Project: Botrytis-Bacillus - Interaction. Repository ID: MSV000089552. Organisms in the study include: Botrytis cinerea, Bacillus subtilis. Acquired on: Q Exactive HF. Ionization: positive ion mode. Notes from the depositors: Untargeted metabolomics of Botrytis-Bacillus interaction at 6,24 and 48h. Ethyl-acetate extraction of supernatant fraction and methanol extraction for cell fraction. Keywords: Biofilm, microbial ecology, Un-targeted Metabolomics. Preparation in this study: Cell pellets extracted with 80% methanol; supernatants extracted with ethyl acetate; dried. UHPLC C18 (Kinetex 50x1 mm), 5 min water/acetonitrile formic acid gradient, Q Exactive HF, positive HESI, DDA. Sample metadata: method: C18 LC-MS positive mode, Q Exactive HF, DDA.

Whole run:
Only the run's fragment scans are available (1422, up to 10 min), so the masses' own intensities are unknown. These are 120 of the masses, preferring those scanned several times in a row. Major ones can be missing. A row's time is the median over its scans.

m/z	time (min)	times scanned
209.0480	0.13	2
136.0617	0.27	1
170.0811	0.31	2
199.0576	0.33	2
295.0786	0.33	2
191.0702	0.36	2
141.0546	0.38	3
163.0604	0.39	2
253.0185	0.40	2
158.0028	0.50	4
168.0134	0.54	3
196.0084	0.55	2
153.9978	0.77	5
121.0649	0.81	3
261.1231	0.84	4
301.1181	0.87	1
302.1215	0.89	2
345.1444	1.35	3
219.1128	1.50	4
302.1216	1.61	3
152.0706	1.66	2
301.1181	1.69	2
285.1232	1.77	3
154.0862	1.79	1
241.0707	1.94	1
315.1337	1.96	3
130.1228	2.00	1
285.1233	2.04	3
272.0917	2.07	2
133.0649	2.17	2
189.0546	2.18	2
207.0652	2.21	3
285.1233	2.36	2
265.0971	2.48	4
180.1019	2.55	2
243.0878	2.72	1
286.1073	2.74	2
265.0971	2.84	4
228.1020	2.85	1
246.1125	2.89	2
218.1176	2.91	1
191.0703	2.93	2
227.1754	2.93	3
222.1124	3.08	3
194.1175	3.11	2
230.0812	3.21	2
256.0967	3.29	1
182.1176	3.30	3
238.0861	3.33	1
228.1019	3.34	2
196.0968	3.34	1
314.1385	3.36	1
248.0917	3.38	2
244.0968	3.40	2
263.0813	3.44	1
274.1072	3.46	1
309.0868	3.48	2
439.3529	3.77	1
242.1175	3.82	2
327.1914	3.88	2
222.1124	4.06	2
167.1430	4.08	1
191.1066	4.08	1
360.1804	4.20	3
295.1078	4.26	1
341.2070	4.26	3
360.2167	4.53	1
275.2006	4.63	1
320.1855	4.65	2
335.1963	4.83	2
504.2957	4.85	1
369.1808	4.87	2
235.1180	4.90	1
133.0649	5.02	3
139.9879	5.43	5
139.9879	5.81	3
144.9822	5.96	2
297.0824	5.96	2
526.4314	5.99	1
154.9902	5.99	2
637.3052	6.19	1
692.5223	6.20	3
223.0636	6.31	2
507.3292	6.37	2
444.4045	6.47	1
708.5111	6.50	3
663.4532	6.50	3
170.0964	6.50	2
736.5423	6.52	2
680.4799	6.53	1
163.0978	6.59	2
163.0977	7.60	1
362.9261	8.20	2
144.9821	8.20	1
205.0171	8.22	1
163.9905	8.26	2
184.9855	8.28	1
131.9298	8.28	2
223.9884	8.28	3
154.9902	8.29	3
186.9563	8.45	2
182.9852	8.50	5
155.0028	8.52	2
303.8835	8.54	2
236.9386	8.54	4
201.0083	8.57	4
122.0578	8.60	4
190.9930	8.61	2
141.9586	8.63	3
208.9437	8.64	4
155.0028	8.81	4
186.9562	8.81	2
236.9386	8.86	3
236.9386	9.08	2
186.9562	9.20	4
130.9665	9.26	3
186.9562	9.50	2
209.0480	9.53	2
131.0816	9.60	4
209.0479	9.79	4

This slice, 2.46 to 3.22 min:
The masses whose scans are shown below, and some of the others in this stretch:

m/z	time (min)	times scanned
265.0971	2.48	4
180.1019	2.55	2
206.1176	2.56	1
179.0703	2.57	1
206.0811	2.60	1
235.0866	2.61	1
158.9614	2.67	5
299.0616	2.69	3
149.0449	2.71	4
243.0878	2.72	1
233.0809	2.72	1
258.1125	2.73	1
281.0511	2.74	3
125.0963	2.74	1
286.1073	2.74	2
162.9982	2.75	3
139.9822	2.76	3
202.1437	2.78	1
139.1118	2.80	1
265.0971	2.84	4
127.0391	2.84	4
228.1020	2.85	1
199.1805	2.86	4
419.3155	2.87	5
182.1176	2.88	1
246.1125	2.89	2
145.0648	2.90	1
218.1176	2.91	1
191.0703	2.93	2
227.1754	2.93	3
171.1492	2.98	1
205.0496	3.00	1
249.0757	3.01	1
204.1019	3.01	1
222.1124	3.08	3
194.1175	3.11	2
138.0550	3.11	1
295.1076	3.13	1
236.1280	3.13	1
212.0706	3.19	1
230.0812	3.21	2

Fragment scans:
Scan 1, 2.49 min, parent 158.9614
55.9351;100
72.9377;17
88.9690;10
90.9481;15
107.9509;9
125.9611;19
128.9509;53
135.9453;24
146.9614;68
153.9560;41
Reads as salt cluster ion.

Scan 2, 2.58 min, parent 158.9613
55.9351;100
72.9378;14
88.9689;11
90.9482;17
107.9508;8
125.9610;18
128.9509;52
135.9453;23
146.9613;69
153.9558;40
Reads as salt cluster ion.

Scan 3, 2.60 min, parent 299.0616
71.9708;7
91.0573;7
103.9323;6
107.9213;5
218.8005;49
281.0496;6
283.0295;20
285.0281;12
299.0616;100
Best ion formula, uncertain: C12H16N2O3PS+. A better scan would help confirm this.

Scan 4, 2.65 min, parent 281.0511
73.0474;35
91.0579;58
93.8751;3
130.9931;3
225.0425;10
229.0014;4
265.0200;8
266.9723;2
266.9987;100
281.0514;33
Reads as siloxane background ion.

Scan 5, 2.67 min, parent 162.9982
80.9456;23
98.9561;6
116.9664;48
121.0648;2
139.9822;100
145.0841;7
Reads as inorganic or metal-containing ion.

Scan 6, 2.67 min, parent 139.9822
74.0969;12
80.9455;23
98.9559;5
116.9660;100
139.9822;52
Reads as inorganic or metal-containing ion.

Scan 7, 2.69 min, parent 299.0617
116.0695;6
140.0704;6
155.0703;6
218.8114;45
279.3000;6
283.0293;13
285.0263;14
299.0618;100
Best ion formula, uncertain: C12H16N2O3PS+. A better scan would help confirm this.

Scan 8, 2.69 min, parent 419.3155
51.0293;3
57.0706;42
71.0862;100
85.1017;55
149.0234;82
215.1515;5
Ion C26H43O4+, likely [M+H]+ of C26H42O4; structure open.
Annotated peaks:
- 57.0706 = C4H9+
- 71.0862 = C5H11+
- 85.1017 = C6H13+
- 149.0234 = C8H5O3+

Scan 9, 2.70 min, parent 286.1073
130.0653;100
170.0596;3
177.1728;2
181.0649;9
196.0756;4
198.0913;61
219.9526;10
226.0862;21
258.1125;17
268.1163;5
Ion formula C16H16NO4+; adduct and structure open.
Annotated peaks:
- 130.0653 = C9H8N+
- 181.0649 = C13H9O+
- 198.0913 = C13H12NO+
- 226.0862 = C14H12NO2+
- 258.1125 = C15H16NO3+

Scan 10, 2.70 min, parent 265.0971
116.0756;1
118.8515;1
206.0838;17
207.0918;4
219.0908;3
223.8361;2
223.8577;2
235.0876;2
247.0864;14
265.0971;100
[M+H]+ of C16H12N2O2, probably Perlolyrine, OCc1ccc(-c2nccc3c2[nH]c2ccccc23)o1.
Annotated peaks:
- 206.0838 = C14H10N2+•
- 207.0918 = C14H11N2+
- 235.0876 = C15H11N2O+
- 247.0864 = C16H11N2O+
- 265.0971 = precursor
Chance of each structure for C16H12N2O2 [M+H]+:
- 0.71 Perlolyrine, OCc1ccc(-c2nccc3c2[nH]c2ccccc23)o1
- 0.29 none of these

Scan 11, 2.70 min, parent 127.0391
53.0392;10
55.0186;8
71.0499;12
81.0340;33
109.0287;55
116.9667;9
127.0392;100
Ion formula C6H7O3+; adduct and structure open.
Annotated peaks:
- 53.0392 = C4H5+
- 55.0186 = C3H3O+
- 71.0499 = C4H7O+
- 81.0340 = C5H5O+
- 109.0287 = C6H5O2+
- 127.0392 = precursor

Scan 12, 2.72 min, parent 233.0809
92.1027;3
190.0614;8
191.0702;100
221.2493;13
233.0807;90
Ion formula C13H13O4+; adduct and structure open.
Annotated peaks:
- 191.0702 = C11H11O3+
- 233.0807 = precursor
Chance of each structure for C13H12O4 [M+H]+:
- 0.12 Cassiachromone, CC(=O)Cc1cc(O)cc2oc(C)cc(=O)c12
- 0.07 (6-hydroxy-2-prop-1-en-2-yl-1-benzofuran-5-yl) acetate, C=C(C)c1cc2cc(OC(C)=O)c(O)cc2o1
- 0.03 (2,7-dimethyl-4-oxochromen-5-yl) acetate, CC(=O)Oc1cc(C)cc2oc(C)cc(=O)c12
- 0.78 none of these

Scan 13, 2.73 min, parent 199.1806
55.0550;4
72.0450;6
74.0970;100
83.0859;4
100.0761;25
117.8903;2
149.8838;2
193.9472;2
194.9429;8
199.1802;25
Ion C11H23N2O+, likely [M+H]+ of C11H22N2O; structure open. Class: Organic carbonic acids and derivatives.
Annotated peaks:
- 72.0450 = C3H6NO+
- 74.0970 = C4H12N+
- 83.0859 = C6H11+
- 100.0761 = C5H10NO+
- 199.1802 = precursor
Chance of each structure for C11H22N2O [M+H]+:
- 0.20 3-cyclohexyl-1,1-diethylurea, CCN(CC)C(=O)NC1CCCCC1
- 0.80 none of these

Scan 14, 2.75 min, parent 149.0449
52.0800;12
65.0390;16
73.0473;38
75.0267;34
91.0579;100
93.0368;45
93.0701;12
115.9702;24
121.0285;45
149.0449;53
No confident formula. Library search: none.

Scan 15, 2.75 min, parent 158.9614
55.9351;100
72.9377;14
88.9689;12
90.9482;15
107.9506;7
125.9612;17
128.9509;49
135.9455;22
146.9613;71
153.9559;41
Reads as salt cluster ion.

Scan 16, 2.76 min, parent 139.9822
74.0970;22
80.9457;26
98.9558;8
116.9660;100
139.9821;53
Reads as inorganic or metal-containing ion.

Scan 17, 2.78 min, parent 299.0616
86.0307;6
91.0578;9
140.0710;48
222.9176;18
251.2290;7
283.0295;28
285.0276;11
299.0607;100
Best ion formula, uncertain: C12H16N2O3PS+. A better scan would help confirm this.

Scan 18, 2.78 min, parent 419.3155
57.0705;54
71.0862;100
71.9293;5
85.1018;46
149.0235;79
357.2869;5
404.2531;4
Ion C26H43O4+, likely [M+H]+ of C26H42O4; structure open. Class: Benzene and substituted derivatives.
Annotated peaks:
- 57.0705 = C4H9+
- 71.0862 = C5H11+
- 85.1018 = C6H13+
- 149.0235 = C8H5O3+

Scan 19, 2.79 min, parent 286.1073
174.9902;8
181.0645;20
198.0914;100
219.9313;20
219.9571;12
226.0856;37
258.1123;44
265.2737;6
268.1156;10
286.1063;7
Ion C16H16NO4+, likely [M+H]+ of C16H15NO4; structure open.
Annotated peaks:
- 181.0645 = C13H9O+
- 198.0914 = C13H12NO+
- 258.1123 = C15H16NO3+
- 286.1063 = precursor

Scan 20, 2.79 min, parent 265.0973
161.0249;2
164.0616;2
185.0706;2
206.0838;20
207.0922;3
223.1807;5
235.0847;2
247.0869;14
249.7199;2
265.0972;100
[M+H]+ of C16H12N2O2, probably Perlolyrine, OCc1ccc(-c2nccc3c2[nH]c2ccccc23)o1.
Annotated peaks:
- 185.0706 = C11H9N2O+
- 206.0838 = C14H10N2+•
- 207.0922 = C14H11N2+
- 247.0869 = C16H11N2O+
- 265.0972 = precursor
Chance of each structure for C16H12N2O2 [M+H]+:
- 0.70 Perlolyrine, OCc1ccc(-c2nccc3c2[nH]c2ccccc23)o1
- 0.30 none of these

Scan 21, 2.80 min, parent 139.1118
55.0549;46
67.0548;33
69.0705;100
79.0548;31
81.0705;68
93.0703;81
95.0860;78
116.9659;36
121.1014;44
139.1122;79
Ion formula C9H15O+; adduct and structure open.
Annotated peaks:
- 55.0549 = C4H7+
- 67.0548 = C5H7+
- 69.0705 = C5H9+
- 79.0548 = C6H7+
- 81.0705 = C6H9+
- 93.0703 = C7H9+
- 95.0860 = C7H11+
- 121.1014 = C9H13+
- 139.1122 = precursor

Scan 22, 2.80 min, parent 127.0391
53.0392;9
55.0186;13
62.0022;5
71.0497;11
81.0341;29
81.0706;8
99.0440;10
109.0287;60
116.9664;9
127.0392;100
Ion formula C6H7O3+; adduct and structure open.
Annotated peaks:
- 53.0392 = C4H5+
- 55.0186 = C3H3O+
- 71.0497 = C4H7O+
- 81.0341 = C5H5O+
- 99.0440 = C5H7O2+
- 109.0287 = C6H5O2+
- 127.0392 = precursor

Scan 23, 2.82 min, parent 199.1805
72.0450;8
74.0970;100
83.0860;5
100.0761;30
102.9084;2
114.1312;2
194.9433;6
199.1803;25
Ion formula C11H23N2O+; adduct and structure open. May be an in-source fragment.
Annotated peaks:
- 72.0450 = C3H6NO+
- 74.0970 = C4H12N+
- 83.0860 = C6H11+
- 100.0761 = C5H10NO+
- 199.1803 = precursor

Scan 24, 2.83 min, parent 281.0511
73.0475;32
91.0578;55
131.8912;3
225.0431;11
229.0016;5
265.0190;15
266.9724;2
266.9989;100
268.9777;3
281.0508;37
Reads as siloxane background ion.

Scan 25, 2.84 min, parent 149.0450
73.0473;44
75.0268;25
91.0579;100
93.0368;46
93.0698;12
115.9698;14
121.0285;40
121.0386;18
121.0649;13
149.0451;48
No confident formula. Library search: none.

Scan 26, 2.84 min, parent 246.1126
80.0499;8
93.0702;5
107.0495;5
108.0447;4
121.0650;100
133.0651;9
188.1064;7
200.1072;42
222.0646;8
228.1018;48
Ion formula C14H16NO3+; adduct and structure open.
Annotated peaks:
- 80.0499 = C5H6N+
- 93.0702 = C7H9+
- 107.0495 = C7H7O+
- 121.0650 = C8H9O+
- 133.0651 = C9H9O+
- 188.1064 = C12H14NO+
- 200.1072 = C13H14NO+
- 228.1018 = C14H14NO2+

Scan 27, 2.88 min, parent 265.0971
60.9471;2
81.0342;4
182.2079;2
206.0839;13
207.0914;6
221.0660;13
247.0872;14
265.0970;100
Ion C16H13N2O2+, likely [M+H]+ of C16H12N2O2; structure open.
Annotated peaks:
- 81.0342 = C5H5O+
- 206.0839 = C14H10N2+•
- 207.0914 = C14H11N2+
- 247.0872 = C16H11N2O+
- 265.0970 = precursor
Chance of each structure for C16H12N2O2 [M+H]+:
- 0.42 Perlolyrine, OCc1ccc(-c2nccc3c2[nH]c2ccccc23)o1
- 0.09 OCc1ccc(-c2nccc3[nH]c4ccccc4c23)o1
- 0.03 COc1cnc2c3c(nccc13)C(O)c1ccccc1-2 (in silico)
- 0.46 none of these

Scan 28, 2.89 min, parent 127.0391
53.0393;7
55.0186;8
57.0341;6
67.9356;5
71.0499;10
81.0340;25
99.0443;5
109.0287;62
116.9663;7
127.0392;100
Ion formula C6H7O3+; adduct and structure open.
Annotated peaks:
- 53.0393 = C4H5+
- 55.0186 = C3H3O+
- 57.0341 = C3H5O+
- 71.0499 = C4H7O+
- 81.0340 = C5H5O+
- 99.0443 = C5H7O2+
- 109.0287 = C6H5O2+
- 127.0392 = precursor

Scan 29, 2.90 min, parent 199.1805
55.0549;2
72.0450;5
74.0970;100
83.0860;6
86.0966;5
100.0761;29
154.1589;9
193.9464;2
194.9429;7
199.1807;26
Ion formula C11H23N2O+; adduct and structure open. May be an in-source fragment.
Annotated peaks:
- 72.0450 = C3H6NO+
- 74.0970 = C4H12N+
- 83.0860 = C6H11+
- 86.0966 = C5H12N+
- 100.0761 = C5H10NO+
- 154.1589 = C10H20N+
- 199.1807 = precursor

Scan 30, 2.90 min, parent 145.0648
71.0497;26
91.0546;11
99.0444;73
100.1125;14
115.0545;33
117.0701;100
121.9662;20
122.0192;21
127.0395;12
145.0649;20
Ion formula C10H9O+; adduct and structure open.

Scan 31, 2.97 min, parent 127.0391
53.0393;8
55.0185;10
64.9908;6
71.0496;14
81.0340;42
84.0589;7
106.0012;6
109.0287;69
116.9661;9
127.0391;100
Ion formula C6H7O3+; adduct and structure open.
Annotated peaks:
- 53.0393 = C4H5+
- 55.0185 = C3H3O+
- 71.0496 = C4H7O+
- 81.0340 = C5H5O+
- 109.0287 = C6H5O2+
- 127.0391 = precursor

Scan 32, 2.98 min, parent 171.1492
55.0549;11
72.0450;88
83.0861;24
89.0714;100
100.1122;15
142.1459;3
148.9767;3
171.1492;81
Ion C9H19N2O+, likely [M+H]+ of C9H18N2O; structure open.
Annotated peaks:
- 55.0549 = C4H7+
- 72.0450 = C3H6NO+
- 83.0861 = C6H11+
- 89.0714 = C3H9N2O+
- 100.1122 = C6H14N+
- 171.1492 = precursor
Chance of each structure for C9H18N2O [M+H]+:
- 0.28 3-Cyclohexyl-1,1-dimethylurea, CN(C)C(=O)NC1CCCCC1
- 0.72 none of these

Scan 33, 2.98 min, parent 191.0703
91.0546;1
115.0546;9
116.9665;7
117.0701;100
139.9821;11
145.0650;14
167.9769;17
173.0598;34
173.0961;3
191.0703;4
Ion formula C11H11O3+; adduct and structure open.
Annotated peaks:
- 115.0546 = C9H7+
- 117.0701 = C9H9+
- 145.0650 = C10H9O+
- 173.0598 = C11H9O2+
- 191.0703 = precursor

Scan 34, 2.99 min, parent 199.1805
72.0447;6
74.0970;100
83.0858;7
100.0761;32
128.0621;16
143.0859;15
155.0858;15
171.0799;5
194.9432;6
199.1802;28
Ion formula C11H23N2O+; adduct and structure open. Class: Organic carbonic acids and derivatives. May be an in-source fragment.
Annotated peaks:
- 72.0447 = C3H6NO+
- 74.0970 = C4H12N+
- 83.0858 = C6H11+
- 100.0761 = C5H10NO+
- 199.1802 = precursor

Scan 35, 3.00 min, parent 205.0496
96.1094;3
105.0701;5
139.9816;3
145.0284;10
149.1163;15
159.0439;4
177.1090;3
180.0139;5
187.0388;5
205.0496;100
Ion C11H9O4+, likely [M+H]+ of C11H8O4; structure open.

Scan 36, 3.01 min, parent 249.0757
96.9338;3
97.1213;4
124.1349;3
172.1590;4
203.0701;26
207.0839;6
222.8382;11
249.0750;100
Best ion formula, uncertain: C13H13O5+.

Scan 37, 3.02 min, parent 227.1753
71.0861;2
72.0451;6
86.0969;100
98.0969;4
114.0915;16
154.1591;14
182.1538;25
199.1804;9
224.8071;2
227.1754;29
Ion formula C12H23N2O2+; adduct and structure open.
Annotated peaks:
- 72.0451 = C3H6NO+
- 86.0969 = C5H12N+
- 98.0969 = C6H12N+
- 114.0915 = C6H12NO+
- 154.1591 = C10H20N+
- 182.1538 = C11H20NO+
- 199.1804 = C11H23N2O+
- 227.1754 = precursor

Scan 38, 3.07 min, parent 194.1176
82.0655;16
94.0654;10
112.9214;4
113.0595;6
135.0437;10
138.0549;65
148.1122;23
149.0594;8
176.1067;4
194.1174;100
Ion formula C11H16NO2+; adduct and structure open. May be an in-source fragment.
Annotated peaks:
- 82.0655 = C5H8N+
- 94.0654 = C6H8N+
- 113.0595 = C6H9O2+
- 135.0437 = C8H7O2+
- 138.0549 = C7H8NO2+
- 148.1122 = C10H14N+
- 149.0594 = C9H9O2+
- 176.1067 = C11H14NO+
- 194.1174 = precursor

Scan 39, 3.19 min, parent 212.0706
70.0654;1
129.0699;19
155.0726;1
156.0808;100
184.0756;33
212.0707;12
The ion is best explained as C13H10NO2+.
Annotated peaks:
- 129.0699 = C10H9+
- 156.0808 = C11H10N+
- 184.0756 = C12H10NO+
- 212.0707 = precursor

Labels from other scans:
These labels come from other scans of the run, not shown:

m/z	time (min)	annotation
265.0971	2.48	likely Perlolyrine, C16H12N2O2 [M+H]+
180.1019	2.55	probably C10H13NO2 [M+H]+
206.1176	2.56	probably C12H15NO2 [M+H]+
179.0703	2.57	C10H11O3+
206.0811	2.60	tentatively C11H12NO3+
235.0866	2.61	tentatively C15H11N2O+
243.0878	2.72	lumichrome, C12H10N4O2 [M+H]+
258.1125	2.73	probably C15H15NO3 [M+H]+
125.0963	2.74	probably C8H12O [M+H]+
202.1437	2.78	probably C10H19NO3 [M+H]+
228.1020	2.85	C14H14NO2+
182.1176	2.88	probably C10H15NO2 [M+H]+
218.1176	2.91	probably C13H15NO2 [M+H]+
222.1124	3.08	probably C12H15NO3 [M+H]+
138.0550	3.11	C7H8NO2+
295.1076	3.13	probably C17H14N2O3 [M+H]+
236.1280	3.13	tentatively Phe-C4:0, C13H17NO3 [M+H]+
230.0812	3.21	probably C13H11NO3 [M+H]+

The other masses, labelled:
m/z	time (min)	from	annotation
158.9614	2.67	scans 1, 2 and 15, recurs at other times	probably a salt cluster ion (perhaps background, or a peak's tail)
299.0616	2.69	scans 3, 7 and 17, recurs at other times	tentatively C12H16N2O3PS+ (perhaps background, or a peak's tail)
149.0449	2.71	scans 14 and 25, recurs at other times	unlabelled (perhaps background, or a peak's tail)
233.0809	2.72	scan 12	C13H13O4+
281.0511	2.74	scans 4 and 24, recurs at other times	probably a siloxane background ion (perhaps background, or a peak's tail)
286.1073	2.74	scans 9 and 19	probably C16H15NO4 [M+H]+
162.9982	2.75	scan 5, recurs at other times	probably an inorganic or metal-containing ion (perhaps background, or a peak's tail)
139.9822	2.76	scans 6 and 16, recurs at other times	probably an inorganic or metal-containing ion (perhaps background, or a peak's tail)
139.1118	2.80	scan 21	C9H15O+
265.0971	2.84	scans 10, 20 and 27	likely Perlolyrine, C16H12N2O2 [M+H]+
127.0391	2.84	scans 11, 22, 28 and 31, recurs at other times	C6H7O3+ (perhaps background, or a peak's tail)
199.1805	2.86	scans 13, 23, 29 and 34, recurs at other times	probably C11H22N2O [M+H]+ (perhaps background, or a peak's tail)
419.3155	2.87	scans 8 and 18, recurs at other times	probably C26H42O4 [M+H]+ (perhaps background, or a peak's tail)
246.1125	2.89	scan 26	C14H16NO3+
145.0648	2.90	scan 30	probably C10H9O+
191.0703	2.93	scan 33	C11H11O3+
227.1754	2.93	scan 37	C12H23N2O2+
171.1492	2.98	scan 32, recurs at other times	probably C9H18N2O [M+H]+ (perhaps background, or a peak's tail)
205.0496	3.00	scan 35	probably C11H8O4 [M+H]+
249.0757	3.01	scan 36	tentatively C13H13O5+
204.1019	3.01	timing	probably [M+H-H2O]+ of the molecule that gives 222.1124 (C12H15NO3)
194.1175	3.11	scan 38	C11H16NO2+
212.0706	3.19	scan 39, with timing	probably [M+H-H2O]+ of the molecule that gives 230.0812 (C13H11NO3)

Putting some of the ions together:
- At 3.08 min, 2 masses probably come from one molecule, C12H15NO3: 222.1124 [M+H]+ and 204.1019 [M+H-H2O]+.
- At 3.21 min, 2 masses probably come from one molecule, C13H11NO3: 230.0812 [M+H]+ and 212.0706 [M+H-H2O]+.